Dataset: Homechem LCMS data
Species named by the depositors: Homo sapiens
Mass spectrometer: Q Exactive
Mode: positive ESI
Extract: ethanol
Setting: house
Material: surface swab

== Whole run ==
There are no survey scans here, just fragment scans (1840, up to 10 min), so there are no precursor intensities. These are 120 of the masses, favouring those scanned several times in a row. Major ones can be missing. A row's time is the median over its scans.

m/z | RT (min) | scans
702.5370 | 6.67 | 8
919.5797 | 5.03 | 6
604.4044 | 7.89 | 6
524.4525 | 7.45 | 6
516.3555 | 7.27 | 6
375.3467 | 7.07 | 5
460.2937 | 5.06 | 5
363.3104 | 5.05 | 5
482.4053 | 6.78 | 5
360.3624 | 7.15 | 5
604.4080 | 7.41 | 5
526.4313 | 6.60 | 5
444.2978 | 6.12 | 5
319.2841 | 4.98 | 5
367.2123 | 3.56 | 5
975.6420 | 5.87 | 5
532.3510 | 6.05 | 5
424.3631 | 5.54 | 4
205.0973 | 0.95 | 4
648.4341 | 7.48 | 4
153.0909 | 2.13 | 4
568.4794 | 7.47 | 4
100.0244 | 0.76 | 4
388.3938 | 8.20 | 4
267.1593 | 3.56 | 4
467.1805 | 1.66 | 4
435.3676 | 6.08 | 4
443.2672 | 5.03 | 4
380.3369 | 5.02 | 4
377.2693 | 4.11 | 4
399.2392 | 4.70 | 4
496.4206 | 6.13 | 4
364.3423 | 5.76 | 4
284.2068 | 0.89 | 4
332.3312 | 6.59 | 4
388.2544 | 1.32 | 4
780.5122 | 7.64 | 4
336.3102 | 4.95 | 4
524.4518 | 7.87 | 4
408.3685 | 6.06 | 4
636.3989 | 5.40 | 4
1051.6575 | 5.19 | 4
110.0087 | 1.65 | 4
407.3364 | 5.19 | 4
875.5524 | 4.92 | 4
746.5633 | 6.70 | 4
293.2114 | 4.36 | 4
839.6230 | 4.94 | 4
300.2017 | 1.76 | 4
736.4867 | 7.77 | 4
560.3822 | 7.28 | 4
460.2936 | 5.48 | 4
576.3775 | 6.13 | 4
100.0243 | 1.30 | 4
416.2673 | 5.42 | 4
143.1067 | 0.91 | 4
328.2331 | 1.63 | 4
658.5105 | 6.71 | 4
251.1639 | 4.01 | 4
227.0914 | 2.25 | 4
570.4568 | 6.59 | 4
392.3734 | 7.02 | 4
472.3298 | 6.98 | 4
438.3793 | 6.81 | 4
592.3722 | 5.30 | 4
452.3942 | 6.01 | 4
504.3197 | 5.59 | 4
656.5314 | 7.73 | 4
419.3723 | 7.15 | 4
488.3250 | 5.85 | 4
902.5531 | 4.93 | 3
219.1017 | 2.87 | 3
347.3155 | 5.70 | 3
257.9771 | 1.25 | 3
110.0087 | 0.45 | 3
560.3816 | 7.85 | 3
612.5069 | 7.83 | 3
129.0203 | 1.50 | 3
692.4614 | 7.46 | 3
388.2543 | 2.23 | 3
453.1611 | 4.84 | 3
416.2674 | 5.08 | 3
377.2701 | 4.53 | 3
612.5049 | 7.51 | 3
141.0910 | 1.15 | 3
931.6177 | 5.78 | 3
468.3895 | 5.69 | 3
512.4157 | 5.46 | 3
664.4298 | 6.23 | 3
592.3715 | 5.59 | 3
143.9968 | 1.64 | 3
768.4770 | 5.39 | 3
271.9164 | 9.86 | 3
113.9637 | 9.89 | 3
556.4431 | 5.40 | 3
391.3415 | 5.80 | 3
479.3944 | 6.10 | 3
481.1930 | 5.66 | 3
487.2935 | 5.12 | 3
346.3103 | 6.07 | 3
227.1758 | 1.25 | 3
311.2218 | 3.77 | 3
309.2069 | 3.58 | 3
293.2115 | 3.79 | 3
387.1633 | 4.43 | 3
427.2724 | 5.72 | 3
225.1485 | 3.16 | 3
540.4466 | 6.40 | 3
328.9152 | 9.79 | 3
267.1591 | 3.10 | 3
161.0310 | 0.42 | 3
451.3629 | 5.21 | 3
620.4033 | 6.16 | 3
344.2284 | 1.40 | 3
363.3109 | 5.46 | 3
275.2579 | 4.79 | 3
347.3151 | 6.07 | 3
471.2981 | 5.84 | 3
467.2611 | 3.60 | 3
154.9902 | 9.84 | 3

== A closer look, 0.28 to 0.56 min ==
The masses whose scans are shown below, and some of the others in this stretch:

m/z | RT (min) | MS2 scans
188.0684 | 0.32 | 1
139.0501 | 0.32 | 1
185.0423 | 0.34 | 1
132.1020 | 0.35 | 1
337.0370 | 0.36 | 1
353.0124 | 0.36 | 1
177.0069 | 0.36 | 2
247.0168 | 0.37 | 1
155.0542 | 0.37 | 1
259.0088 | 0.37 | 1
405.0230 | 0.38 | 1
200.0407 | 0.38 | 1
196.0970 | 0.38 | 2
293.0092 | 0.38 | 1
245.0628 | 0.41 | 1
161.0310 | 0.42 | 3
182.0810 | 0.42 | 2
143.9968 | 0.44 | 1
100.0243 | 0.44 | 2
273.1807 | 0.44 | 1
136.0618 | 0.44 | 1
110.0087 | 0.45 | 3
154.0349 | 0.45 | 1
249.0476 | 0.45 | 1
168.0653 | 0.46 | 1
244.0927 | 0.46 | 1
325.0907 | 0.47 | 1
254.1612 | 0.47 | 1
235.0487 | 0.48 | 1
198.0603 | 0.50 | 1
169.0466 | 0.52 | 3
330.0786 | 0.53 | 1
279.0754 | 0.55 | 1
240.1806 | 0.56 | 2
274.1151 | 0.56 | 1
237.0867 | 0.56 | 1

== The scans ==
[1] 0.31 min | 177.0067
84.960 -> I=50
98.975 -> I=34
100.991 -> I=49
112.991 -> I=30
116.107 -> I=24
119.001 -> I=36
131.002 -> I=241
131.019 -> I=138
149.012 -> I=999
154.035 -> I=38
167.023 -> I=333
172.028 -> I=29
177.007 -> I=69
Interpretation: Reads as metal adduct ion. This scan alone may not settle the call. Confidence 0.95.

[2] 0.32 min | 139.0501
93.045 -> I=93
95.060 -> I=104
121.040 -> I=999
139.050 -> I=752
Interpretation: Likely Urocanic acid, O=C(O)C=Cc1cnc[nH]1 (C6H6N2O2, [M+H]+). Confidence 0.81. Likely class: Azoles.
Possible structures for C6H6N2O2 [M+H]+ (probability): Urocanic acid, O=C(O)C=Cc1cnc[nH]1 (81%); something else (19%)
Fragment ions: 93.045: C5H5N2+ (loss of CH2O2); 95.060: C5H7N2+ (loss of CO2); 121.040: C6H5N2O+ (loss of H2O); 139.050: precursor

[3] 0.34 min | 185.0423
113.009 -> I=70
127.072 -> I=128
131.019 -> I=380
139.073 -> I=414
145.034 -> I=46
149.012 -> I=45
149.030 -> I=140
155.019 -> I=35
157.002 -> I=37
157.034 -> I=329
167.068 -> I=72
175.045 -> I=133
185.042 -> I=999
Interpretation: The ion is C6H10NaO5+. Another ion of the same compound would help confirm this.

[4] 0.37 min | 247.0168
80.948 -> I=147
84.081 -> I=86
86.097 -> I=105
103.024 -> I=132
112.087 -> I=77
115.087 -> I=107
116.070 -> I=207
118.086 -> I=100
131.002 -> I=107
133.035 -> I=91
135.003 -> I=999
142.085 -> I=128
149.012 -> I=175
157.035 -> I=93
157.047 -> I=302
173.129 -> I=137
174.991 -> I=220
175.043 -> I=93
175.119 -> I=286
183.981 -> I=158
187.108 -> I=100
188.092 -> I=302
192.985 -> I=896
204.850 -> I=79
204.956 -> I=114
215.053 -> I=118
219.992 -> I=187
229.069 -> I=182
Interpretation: Mass differences fit 3 H2O to 192.985.

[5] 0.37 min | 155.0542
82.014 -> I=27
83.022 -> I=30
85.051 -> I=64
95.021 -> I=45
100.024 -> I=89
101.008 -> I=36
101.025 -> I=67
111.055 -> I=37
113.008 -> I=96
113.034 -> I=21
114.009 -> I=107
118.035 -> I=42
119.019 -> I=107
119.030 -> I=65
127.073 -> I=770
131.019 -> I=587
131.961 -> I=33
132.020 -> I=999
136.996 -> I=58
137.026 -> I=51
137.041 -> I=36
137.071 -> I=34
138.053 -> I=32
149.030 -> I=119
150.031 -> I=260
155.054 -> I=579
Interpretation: Tentative composition C3H8N4NaO2+. This scan alone may not settle the call. Much of the strong signal is not assigned to this ion.

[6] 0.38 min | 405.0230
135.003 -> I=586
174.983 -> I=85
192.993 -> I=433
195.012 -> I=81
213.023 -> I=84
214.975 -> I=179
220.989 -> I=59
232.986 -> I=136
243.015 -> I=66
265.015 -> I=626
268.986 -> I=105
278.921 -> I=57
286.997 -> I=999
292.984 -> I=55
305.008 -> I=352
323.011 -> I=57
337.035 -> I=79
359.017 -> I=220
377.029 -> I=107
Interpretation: Mass differences fit CO to 377.029, CH2O2 to 359.017.

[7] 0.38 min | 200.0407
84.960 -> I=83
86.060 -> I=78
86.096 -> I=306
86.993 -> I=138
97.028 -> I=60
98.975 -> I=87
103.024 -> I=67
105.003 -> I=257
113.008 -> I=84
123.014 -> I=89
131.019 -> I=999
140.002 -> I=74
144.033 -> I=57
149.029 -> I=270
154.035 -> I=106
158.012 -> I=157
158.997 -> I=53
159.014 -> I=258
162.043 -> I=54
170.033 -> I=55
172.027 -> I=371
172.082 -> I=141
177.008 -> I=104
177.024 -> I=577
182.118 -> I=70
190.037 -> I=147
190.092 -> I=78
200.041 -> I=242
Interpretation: Mass differences fit CH2O2 to 154.035.

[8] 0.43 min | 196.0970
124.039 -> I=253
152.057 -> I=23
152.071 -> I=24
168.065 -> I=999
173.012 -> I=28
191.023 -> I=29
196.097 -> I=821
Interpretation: C10H14NO3+; most likely C10H14NO3 as [M]+. No structure assigned. Confidence 0.84.
Possible structures for C10H14NO3 [M]+ (probability): CCOC(=O)c1ccc[n+](CCO)c1 (in silico) (17%); CCOC(=O)c1cc[n+](CCO)cc1 (in silico) (4%); something else (79%)
Fragment ions: 124.039: C6H6NO2+ (loss of C4H8O); 168.065: C8H10NO3+ (loss of C2H4); 196.097: precursor

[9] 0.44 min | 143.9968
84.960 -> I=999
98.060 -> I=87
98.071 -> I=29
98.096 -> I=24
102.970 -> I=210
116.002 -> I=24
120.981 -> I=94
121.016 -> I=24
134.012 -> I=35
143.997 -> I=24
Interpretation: Reads as inorganic or metal-containing ion. Confidence 0.80.

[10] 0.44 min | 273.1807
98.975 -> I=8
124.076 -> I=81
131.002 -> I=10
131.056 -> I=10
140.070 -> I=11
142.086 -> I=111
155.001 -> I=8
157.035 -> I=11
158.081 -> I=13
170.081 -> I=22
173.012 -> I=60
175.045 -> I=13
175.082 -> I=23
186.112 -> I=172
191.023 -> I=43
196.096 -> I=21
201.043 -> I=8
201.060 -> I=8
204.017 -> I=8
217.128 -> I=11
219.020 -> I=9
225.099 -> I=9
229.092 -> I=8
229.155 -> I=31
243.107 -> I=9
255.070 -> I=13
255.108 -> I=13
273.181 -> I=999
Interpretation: The ion is C13H25N2O4+. This scan alone may not settle the call. Confidence 0.97.
Fragment ions: 124.076: C7H10NO+ (loss of C6H15NO3); 140.070: C7H10NO2+ (loss of C6H15NO2); 142.086: C7H12NO2+ (loss of C6H13NO2); 158.081: C7H12NO3+ (loss of C6H13NO); 170.081: C8H12NO3+ (loss of C5H13NO); 186.112: C9H16NO3+ (loss of C4H9NO); 196.096: C10H14NO3+; 229.155: C11H21N2O3+ (loss of C2H4O); 273.181: precursor

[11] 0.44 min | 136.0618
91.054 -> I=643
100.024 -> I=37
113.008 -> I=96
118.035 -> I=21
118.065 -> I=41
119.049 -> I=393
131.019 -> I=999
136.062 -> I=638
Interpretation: The ion is C5H6N5+. Much of the strong signal is not assigned to this ion.

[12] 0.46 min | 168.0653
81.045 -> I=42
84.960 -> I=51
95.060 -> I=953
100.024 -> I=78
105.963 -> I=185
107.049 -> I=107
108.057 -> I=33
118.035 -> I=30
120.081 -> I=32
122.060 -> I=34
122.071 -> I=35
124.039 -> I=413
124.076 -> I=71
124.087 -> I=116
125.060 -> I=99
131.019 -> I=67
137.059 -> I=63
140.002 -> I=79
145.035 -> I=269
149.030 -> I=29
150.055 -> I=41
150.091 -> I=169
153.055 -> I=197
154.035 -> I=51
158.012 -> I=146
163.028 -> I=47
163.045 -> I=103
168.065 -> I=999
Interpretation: Tentative composition C8H10NO3+. May be an in-source fragment.

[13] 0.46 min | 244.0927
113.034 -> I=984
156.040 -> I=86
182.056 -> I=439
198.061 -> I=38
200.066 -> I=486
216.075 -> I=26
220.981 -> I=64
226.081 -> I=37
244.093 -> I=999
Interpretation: Tentative composition C9H14N3O5+. This scan alone may not settle the call. Confidence 0.75.
Fragment ions: 113.034: C4H5N2O2+ (loss of C5H9NO3); 156.040: C5H6N3O3+ (loss of C4H8O2); 182.056: C7H8N3O3+ (loss of C2H6O2); 200.066: C7H10N3O4+ (loss of C2H4O); 244.093: precursor

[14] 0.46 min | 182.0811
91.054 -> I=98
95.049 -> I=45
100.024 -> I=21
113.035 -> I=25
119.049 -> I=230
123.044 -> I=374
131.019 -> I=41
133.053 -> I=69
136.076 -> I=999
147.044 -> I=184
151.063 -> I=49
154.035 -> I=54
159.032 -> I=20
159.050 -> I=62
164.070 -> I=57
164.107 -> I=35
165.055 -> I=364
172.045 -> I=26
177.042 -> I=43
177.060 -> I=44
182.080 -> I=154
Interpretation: Putatively Tyrosine (C9H11NO3, [M+H]+): NC(Cc1ccc(O)cc1)C(=O)O. Belongs to Organic acids and derivatives > Carboxylic acids and derivatives.
Fragment ions: 91.054: C7H7+ (loss of C2H5NO3); 95.049: C6H7O+ (loss of C3H5NO2); 119.049: C8H7O+ (loss of CH5NO2); 123.044: C7H7O2+ (loss of C2H5NO); 136.076: C8H10NO+ (loss of CH2O2); 147.044: C9H7O2+ (loss of H2O + NH3); 165.055: C9H9O3+ (loss of NH3); 182.080: precursor

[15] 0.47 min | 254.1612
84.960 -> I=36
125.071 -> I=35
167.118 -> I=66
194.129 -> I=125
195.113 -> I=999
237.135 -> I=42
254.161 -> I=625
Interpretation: [M+H]+ of C11H19N5O2; a weak lead is Verpacamide A, NC(N)=NCCCC1NC(=O)C2CCCN2C1=O or something close to it. Confidence 0.60. Likely class: Carboxylic acids and derivatives.
Fragment ions: 167.118: C9H15N2O+ (loss of C2H5N3O); 194.129: C10H16N3O+ (loss of CH4N2O); 195.113: C10H15N2O2+ (loss of CH5N3); 237.135: C11H17N4O2+ (loss of NH3); 254.161: precursor

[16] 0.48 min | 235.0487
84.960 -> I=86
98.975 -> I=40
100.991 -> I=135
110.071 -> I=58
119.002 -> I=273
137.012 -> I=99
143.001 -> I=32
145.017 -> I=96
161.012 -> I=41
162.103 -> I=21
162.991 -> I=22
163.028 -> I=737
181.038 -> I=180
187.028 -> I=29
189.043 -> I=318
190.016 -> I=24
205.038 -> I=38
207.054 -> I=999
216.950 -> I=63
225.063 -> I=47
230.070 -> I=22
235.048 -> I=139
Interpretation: Reads as metal adduct ion. Confidence 0.90.

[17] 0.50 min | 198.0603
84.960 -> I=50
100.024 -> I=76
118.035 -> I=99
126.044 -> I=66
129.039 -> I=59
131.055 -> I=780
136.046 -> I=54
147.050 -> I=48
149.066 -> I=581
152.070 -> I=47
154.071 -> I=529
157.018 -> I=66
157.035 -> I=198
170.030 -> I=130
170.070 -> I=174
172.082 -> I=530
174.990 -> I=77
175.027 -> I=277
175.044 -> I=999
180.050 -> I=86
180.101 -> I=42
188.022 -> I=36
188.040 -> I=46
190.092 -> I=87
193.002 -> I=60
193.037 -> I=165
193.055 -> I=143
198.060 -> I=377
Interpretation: Mass differences fit C2H4 to 170.030, CO2 to 154.071.

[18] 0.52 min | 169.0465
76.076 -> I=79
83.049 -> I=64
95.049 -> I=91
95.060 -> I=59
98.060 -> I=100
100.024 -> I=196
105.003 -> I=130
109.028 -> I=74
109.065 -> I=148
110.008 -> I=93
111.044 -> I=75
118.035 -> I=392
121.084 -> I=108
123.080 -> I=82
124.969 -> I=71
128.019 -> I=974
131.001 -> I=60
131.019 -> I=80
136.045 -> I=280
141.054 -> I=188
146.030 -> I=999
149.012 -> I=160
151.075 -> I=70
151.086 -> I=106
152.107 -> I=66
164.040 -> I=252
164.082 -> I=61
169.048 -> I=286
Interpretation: Probably not a sample metabolite as such: magnesium adduct ion, MgC5H9N2O3+. Confidence 0.85.

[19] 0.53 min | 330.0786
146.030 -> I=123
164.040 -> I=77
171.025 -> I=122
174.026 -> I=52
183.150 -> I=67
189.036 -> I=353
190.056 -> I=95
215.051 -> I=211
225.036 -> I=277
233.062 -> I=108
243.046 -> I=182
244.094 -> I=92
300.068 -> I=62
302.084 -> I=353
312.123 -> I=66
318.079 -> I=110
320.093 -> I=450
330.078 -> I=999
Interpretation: Mass differences fit CO to 302.084, CH2O to 300.068.

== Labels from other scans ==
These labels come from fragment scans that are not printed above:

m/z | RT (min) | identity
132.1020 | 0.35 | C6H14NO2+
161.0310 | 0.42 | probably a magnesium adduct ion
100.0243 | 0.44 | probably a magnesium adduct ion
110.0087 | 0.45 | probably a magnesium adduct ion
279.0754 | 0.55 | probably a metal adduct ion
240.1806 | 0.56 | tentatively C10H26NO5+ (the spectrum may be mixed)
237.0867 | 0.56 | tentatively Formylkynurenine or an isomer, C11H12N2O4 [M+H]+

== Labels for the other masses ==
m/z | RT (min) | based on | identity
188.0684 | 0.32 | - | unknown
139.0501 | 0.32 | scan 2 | likely Urocanic acid, C6H6N2O2 [M+H]+
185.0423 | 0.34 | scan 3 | probably C6H10NaO5+
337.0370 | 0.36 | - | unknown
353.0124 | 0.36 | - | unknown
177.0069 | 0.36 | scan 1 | probably a metal adduct ion
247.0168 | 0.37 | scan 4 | unknown
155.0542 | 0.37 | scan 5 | tentatively C3H8N4NaO2+ (the spectrum may be mixed)
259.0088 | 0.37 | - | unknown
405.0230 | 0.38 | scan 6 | unknown
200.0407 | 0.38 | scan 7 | unknown
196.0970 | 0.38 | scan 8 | probably C10H14NO3 [M]+
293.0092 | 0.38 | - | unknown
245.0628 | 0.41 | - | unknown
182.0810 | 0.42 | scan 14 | putatively Tyrosine, C9H11NO3 [M+H]+
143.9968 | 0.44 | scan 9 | probably an inorganic or metal-containing ion
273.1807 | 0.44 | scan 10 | probably C13H25N2O4+
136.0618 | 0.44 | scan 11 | probably C5H6N5+ (the spectrum may be mixed)
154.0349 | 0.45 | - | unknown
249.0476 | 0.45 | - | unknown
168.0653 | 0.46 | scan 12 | tentatively C8H10NO3+
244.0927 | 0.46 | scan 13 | tentatively C9H14N3O5+
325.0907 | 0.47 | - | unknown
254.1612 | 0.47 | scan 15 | tentatively Verpacamide A or an isomer, C11H19N5O2 [M+H]+
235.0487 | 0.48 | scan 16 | probably a metal adduct ion
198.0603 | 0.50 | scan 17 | unknown
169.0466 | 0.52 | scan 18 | probably a magnesium adduct ion
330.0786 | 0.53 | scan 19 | unknown
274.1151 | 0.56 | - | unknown